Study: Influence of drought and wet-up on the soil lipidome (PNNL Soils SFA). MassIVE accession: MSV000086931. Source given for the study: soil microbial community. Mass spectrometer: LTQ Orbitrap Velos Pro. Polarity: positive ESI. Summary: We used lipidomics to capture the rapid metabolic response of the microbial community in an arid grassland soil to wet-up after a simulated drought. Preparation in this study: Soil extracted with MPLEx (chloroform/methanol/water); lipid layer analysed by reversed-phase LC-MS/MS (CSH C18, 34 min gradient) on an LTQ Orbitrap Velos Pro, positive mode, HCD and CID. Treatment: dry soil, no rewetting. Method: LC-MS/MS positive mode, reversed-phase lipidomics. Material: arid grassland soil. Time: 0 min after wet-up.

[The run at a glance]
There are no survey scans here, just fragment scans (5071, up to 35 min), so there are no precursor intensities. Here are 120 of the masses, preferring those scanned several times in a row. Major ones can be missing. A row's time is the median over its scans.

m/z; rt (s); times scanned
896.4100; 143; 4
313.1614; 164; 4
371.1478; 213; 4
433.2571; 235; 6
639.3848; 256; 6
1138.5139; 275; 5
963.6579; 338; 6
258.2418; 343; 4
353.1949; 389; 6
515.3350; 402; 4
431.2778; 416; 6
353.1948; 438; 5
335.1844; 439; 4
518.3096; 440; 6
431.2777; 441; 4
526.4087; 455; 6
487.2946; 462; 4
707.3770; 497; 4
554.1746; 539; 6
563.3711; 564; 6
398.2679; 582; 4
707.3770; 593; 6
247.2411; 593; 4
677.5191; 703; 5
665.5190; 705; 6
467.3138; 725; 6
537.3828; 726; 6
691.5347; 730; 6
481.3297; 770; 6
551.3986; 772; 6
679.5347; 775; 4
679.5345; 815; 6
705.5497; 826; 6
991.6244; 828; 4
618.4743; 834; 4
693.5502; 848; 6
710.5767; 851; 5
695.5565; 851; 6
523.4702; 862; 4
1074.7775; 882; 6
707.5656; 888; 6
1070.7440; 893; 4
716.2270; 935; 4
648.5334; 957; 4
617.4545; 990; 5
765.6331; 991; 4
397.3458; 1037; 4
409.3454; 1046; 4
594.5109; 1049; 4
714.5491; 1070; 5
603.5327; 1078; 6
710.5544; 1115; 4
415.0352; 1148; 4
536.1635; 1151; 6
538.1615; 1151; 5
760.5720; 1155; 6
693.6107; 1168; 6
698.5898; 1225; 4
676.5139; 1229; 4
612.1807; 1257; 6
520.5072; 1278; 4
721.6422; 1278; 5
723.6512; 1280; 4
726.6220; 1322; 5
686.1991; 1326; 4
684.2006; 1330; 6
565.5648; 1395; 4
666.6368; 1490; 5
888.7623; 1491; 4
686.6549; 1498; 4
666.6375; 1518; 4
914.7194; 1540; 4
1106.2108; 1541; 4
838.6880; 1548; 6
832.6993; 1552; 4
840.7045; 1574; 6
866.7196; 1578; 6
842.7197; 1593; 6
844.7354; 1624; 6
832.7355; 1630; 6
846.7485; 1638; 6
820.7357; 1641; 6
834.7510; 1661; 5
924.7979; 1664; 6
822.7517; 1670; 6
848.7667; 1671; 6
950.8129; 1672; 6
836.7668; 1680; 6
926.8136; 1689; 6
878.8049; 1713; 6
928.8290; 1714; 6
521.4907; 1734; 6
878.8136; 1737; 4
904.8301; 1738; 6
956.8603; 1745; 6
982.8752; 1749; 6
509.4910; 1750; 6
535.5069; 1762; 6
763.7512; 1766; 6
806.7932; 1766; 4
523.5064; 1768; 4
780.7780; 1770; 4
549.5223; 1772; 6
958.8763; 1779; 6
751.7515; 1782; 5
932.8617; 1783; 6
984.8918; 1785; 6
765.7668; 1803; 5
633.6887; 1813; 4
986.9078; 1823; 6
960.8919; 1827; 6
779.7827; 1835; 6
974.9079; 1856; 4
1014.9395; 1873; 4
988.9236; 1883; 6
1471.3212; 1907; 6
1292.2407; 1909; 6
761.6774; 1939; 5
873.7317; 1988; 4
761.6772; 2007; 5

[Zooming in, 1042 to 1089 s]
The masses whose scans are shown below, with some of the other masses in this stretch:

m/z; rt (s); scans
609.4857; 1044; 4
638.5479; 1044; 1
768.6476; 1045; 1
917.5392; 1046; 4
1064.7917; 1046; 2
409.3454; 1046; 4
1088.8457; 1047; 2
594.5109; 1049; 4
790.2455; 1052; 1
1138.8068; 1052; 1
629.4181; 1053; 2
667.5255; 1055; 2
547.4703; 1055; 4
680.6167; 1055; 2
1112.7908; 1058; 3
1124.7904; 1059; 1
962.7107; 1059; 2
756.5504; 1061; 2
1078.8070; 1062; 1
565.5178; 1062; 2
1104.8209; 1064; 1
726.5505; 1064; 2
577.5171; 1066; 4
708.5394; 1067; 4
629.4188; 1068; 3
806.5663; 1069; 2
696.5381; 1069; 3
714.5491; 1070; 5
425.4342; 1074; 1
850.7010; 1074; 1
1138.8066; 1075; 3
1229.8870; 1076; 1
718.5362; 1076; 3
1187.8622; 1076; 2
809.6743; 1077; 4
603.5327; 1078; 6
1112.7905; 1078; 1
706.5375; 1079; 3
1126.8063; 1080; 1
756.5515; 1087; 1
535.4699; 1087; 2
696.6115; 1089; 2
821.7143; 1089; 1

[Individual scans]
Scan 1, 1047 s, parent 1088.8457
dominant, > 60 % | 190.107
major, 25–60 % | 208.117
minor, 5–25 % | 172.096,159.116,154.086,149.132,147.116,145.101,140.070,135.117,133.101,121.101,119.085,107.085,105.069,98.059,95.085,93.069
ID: Low-mass fragments fit 172.096 C8H14NO3+, 159.116 C12H15+, 154.086 C8H12NO2+, 149.132 C11H17+, 147.116 C11H15+, 145.101 C11H13+, 140.070 C7H10NO2+, 135.117 C10H15+, 133.101 C10H13+, 121.101 C9H13+, 119.085 C9H11+, 107.085 C8H11+, 105.069 C8H9+, 95.085 C7H11+, 93.069 C7H9+.

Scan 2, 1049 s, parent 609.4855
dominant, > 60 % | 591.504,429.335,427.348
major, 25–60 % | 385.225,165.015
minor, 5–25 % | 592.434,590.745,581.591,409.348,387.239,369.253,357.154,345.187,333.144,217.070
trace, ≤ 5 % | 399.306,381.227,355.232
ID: Tentative composition C40H65O4+. This scan alone may not settle the call. Much of the strong signal is not assigned to this ion.

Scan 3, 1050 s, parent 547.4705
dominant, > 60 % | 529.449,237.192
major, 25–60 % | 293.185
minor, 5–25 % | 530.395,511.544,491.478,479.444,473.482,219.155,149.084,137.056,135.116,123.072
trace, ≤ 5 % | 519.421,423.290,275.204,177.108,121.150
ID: Ion formula C35H63O4+; adduct and structure open. This scan alone may not settle the call. Much of the strong signal is not assigned to this ion.

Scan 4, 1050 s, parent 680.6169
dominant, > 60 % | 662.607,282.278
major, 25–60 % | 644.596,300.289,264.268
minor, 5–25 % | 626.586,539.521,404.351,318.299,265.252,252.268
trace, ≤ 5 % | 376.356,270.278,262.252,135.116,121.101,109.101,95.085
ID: Likely the lipid Cer 42:2;O4 (C42H81NO5, [M+H]+). Confidence 0.78.
Fragment ions:
  m/z 662.607 C42H80NO4+ loss of H2O
  m/z 644.596 C42H78NO3+ loss of 2 H2O
  m/z 626.586 C42H76NO2+ loss of 3 H2O
  m/z 318.299 C18H40NO3+
  m/z 300.289 C18H38NO2+
  m/z 282.278 C18H36NO+
  m/z 265.252 C18H33O+
  m/z 264.268 C18H34N+
  m/z 262.252 C18H32N+
  m/z 252.268 C17H34N+
  m/z 121.101 C9H13+
  m/z 95.085 C7H11+

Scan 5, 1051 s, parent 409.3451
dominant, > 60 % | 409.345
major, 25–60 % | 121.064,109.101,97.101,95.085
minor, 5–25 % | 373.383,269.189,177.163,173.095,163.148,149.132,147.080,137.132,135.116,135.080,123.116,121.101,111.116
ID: Ion C29H45O+, likely [M+H]+ of C29H44O; structure open. Confidence 0.87. Likely class: Steroids and steroid derivatives.
Fragment ions:
  m/z 409.345 C29H45O+ (precursor)
  m/z 269.189 C19H25O+ loss of C10H20
  m/z 177.163 C13H21+
  m/z 173.095 C12H13O+
  m/z 163.148 C12H19+
  m/z 149.132 C11H17+
  m/z 147.080 C10H11O+
  m/z 137.132 C10H17+
  m/z 135.116 C10H15+
  m/z 135.080 C9H11O+
  m/z 123.116 C9H15+
  m/z 121.101 C9H13+
  m/z 121.064 C8H9O+
  m/z 111.116 C8H15+
  m/z 109.101 C8H13+
  m/z 97.101 C7H13+
  m/z 95.085 C7H11+
Chance of each structure for C29H44O [M+H]+:
  15% C=C(C)C(CC)CCC(C)C1CCC2C3CCC4=CC(=O)C=CC4(C)C3CCC12C (in silico)
  85% other

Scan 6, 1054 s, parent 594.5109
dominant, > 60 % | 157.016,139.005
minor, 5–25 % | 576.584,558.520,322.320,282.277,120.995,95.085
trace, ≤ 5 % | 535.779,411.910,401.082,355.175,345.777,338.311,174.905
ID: Reads as inorganic or metal-containing ion. This scan alone may not settle the call. Confidence 0.78.

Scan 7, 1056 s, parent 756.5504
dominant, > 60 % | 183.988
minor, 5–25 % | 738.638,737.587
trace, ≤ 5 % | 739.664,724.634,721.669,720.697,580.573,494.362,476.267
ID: Ion formula C42H79NO8P+; adduct and structure open. This scan alone may not settle the call.

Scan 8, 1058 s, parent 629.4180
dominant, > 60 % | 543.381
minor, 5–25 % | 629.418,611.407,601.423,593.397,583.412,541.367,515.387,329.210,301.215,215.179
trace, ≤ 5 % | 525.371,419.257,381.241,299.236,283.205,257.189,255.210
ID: Ion C41H57O5+, likely [M+H]+ of C41H56O5; structure open. Confidence 0.77.
Fragment ions:
  m/z 629.418 C41H57O5+ (precursor)
  m/z 611.407 C41H55O4+ loss of H2O
  m/z 601.423 C40H57O4+ loss of CO
  m/z 593.397 C41H53O3+ loss of 2 H2O
  m/z 583.412 C40H55O3+ loss of CH2O2
  m/z 543.381 C37H51O3+ loss of C4H6O2
  m/z 541.367 C37H49O3+ loss of C4H8O2
  m/z 515.387 C36H51O2+ loss of C5H6O3
  m/z 329.210 C21H29O3+
  m/z 301.215 C20H29O2+
  m/z 283.205 C20H27O+
  m/z 215.179 C16H23+
Chance of each structure for C41H56O5 [M+H]+:
  11% CC1(C)CCCC2(C)C3CC(=O)C45CC(CC6CC7=C(C8CC9C(C)(C=O)CCCC9(C)CC8CC7=O)C4O6)OC=C5C3CCC12 (in silico)
  4% CC1(C)CCCC2(C)CC3CC(=O)C4=C(C3CC12)C1OC(C4)CC2CC13C(=O)CC1C(CCC4C(C)(C)CCC(=O)C14C)C3=CO2 (in silico)
  85% other

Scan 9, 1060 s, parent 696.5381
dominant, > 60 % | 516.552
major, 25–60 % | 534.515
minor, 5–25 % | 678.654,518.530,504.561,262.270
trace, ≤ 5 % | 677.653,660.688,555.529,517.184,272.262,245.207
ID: Reads as inorganic or metal-containing ion. Confidence 0.65.

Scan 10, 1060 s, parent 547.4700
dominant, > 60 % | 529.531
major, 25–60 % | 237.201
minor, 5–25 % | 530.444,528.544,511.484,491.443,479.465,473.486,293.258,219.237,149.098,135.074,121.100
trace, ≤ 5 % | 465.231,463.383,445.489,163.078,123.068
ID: Ion formula C35H63O4+; adduct and structure open. This scan alone may not settle the call. Much of the strong signal is not assigned to this ion.

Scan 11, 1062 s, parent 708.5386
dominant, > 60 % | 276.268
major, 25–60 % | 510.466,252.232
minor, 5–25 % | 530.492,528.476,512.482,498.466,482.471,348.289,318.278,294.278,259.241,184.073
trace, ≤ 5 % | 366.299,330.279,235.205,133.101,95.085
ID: A weak lead: HexCer 35:4;O2, C41H73NO8, [M+H]+. Confidence 0.64.
Fragment ions:
  m/z 530.492 C35H64NO2+ loss of C6H10O6
  m/z 528.476 C35H62NO2+ loss of C6H12O6
  m/z 512.482 C35H62NO+ loss of C6H12O7
  m/z 510.466 C35H60NO+ loss of C6H14O7
  m/z 498.466 C34H60NO+
  m/z 482.471 C34H60N+
  m/z 366.299 C22H40NO3+
  m/z 348.289 C22H38NO2+
  m/z 318.278 C21H36NO+
  m/z 294.278 C19H36NO+
  m/z 276.268 C19H34N+
  m/z 259.241 C19H31+
  m/z 252.232 C16H30NO+
  m/z 235.205 C16H27O+
  m/z 133.101 C10H13+
  m/z 95.085 C7H11+

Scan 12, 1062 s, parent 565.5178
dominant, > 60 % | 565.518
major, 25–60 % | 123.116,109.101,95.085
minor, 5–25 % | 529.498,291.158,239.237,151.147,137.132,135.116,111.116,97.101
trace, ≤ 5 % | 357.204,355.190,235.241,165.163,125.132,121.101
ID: Tentative composition C36H69O4+.
Fragment ions:
  m/z 565.518 C36H69O4+ (precursor)
  m/z 529.498 C36H65O2+ loss of 2 H2O
  m/z 239.237 C16H31O+
  m/z 235.241 C17H31+
  m/z 165.163 C12H21+
  m/z 151.147 C11H19+
  m/z 137.132 C10H17+
  m/z 135.116 C10H15+
  m/z 125.132 C9H17+
  m/z 123.116 C9H15+
  m/z 121.101 C9H13+
  m/z 111.116 C8H15+
  m/z 109.101 C8H13+
  m/z 97.101 C7H13+
  m/z 95.085 C7H11+

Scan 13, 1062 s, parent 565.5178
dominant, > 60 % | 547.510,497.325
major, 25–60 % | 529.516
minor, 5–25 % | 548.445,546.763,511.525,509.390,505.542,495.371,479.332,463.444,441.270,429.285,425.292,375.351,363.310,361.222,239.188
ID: Ion formula C36H69O4+; adduct and structure open. This scan alone may not settle the call.

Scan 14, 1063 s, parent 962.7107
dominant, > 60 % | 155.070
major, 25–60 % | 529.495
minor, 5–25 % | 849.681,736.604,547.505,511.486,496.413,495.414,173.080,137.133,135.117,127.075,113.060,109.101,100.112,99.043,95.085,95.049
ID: Low-mass fragments fit 155.070 C8H11O3+, 135.117 C10H15+, 127.075 C7H11O2+, 113.060 C6H9O2+, 109.101 C8H13+, 100.112 C6H14N+, 95.085 C7H11+, 95.049 C6H7O+.

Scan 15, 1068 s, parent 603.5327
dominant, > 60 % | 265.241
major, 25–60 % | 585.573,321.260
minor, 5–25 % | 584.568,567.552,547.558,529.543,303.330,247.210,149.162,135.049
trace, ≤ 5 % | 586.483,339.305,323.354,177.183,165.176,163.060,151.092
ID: Tentative composition C39H71O4+.

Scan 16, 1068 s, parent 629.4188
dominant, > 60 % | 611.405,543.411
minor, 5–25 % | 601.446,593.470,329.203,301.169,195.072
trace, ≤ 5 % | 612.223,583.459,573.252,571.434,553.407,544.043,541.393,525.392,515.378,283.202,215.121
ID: Ion C41H57O5+, likely [M+H]+ of C41H56O5; structure open. This scan alone may not settle the call. Confidence 0.71.
Fragment ions:
  m/z 611.405 C41H55O4+ loss of H2O
Chance of each structure for C41H56O5 [M+H]+:
  9% CC1(C)CCCC2(C)C3CC(=O)C45CC(CC6CC7=C(C8CC9C(C)(C=O)CCCC9(C)CC8CC7=O)C4O6)OC=C5C3CCC12 (in silico)
  3% CC1(C)CCCC2(C)CC3CC(=O)C4=C(C3CC12)C1OC(C4)CC2CC13C(=O)CC1C(CCC4C(C)(C)CCC(=O)C14C)C3=CO2 (in silico)
  88% other

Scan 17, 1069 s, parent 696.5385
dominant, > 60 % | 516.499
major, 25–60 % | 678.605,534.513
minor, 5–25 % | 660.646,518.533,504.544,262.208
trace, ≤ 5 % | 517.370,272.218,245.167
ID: Likely the lipid HexCer 34:3;O2 (C40H73NO8, [M+H]+). This scan alone may not settle the call. Confidence 0.80.
Fragment ions:
  m/z 534.513 C39H66+•
  m/z 516.499 C31H66NO4+ loss of C9H8O4

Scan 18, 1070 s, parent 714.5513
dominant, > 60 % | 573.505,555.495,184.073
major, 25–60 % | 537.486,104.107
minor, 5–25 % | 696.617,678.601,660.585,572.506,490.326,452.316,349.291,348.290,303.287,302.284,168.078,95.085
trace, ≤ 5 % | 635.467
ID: Low-mass fragments fit 104.107 C5H14NO+, 95.085 C7H11+. Often a marker: 104.107 (choline); isomers are possible.

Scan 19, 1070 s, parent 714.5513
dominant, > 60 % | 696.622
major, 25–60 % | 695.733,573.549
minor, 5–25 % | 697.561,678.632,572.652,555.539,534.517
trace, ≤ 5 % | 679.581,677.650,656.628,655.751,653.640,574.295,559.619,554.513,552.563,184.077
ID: Tentative composition C40H76NO9+. This scan alone may not settle the call. Much of the strong signal is not assigned to this ion.

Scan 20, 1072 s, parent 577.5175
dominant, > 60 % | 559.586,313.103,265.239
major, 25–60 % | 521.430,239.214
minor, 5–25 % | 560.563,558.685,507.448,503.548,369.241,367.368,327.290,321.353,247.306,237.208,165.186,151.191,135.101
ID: Ion formula C37H69O4+; adduct and structure open. This scan alone may not settle the call.

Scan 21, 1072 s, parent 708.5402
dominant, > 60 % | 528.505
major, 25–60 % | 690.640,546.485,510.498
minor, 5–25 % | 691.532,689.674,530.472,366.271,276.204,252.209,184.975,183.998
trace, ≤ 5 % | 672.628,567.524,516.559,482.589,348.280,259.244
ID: Tentative composition C41H74NO8+. This scan alone may not settle the call. Much of the strong signal is not assigned to this ion.

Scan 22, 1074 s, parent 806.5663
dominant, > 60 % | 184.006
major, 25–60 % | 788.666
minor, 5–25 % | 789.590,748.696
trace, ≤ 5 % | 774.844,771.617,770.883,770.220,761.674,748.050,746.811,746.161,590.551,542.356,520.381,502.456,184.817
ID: Tentative composition C46H81NO8P+. This scan alone may not settle the call. Confidence 0.70.

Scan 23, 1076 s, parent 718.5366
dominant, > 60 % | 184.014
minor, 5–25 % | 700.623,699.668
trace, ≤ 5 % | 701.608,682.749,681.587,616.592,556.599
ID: Tentative composition C39H77NO8P+. This scan alone may not settle the call.

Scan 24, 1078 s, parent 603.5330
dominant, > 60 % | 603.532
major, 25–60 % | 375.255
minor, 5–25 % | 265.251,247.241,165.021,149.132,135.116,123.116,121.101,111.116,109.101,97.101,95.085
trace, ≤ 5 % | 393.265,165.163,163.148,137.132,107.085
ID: Tentative composition C39H71O4+. Confidence 0.52.
Fragment ions:
  m/z 603.532 C39H71O4+ (precursor)
  m/z 265.251 C18H33O+
  m/z 247.241 C18H31+
  m/z 165.163 C12H21+
  m/z 163.148 C12H19+
  m/z 149.132 C11H17+
  m/z 137.132 C10H17+
  m/z 135.116 C10H15+
  m/z 123.116 C9H15+
  m/z 121.101 C9H13+
  m/z 111.116 C8H15+
  m/z 109.101 C8H13+
  m/z 107.085 C8H11+
  m/z 97.101 C7H13+
  m/z 95.085 C7H11+

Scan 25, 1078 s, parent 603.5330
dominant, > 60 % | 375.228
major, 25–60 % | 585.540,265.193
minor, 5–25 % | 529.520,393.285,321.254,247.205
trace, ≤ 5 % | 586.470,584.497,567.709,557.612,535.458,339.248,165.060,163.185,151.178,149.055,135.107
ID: Tentative composition C39H71O4+. This scan alone may not settle the call. Much of the strong signal is not assigned to this ion.

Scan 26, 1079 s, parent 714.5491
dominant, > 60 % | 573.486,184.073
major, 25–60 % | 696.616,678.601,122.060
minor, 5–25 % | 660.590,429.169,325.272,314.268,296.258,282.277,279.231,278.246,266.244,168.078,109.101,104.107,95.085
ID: Low-mass fragments fit 122.060 C7H8NO+, 109.101 C8H13+, 104.107 C5H14NO+, 95.085 C7H11+. Often a marker: 104.107 (choline); isomers are possible.

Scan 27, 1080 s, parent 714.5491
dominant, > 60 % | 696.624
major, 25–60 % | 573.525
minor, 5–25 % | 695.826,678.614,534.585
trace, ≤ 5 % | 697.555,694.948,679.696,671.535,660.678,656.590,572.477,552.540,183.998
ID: Tentative composition C40H76NO9+. This scan alone may not settle the call. Much of the strong signal is not assigned to this ion.

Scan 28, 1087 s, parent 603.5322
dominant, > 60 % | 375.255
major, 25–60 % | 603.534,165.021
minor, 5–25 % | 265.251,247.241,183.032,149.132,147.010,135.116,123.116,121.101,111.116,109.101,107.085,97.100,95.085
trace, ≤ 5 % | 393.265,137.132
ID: Tentative composition C39H71O4+.

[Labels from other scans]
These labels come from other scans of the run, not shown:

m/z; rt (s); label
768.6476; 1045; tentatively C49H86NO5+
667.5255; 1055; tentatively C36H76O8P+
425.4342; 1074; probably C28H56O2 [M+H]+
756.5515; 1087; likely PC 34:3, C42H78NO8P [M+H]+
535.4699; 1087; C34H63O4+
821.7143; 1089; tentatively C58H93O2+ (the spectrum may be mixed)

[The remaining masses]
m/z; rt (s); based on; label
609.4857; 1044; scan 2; tentatively C40H65O4+ (the spectrum may be mixed)
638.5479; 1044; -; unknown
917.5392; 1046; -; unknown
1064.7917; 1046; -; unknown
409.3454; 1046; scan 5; probably C29H44O [M+H]+
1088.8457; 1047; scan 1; unknown
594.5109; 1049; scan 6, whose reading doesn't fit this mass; unknown
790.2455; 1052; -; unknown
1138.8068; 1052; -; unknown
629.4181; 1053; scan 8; probably C41H56O5 [M+H]+
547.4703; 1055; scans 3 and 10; probably C35H63O4+ (the spectrum may be mixed)
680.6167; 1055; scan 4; likely Cer 42:2;O4, C42H81NO5 [M+H]+
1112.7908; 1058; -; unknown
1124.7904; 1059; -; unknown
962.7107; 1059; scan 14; unknown
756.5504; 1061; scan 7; probably C42H79NO8P+
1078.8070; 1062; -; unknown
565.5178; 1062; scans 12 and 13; tentatively C36H69O4+
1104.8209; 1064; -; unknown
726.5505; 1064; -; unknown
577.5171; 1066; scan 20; probably C37H69O4+
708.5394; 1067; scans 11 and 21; tentatively HexCer 35:4;O2, C41H73NO8 [M+H]+
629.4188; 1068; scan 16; probably C41H56O5 [M+H]+
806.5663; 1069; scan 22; tentatively C46H81NO8P+
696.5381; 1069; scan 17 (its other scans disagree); likely HexCer 34:3;O2, C40H73NO8 [M+H]+
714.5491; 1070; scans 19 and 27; tentatively C40H76NO9+ (the spectrum may be mixed)
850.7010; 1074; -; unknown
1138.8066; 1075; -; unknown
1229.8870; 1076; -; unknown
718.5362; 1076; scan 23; tentatively C39H77NO8P+
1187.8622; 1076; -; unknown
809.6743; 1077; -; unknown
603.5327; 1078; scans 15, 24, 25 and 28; tentatively C39H71O4+
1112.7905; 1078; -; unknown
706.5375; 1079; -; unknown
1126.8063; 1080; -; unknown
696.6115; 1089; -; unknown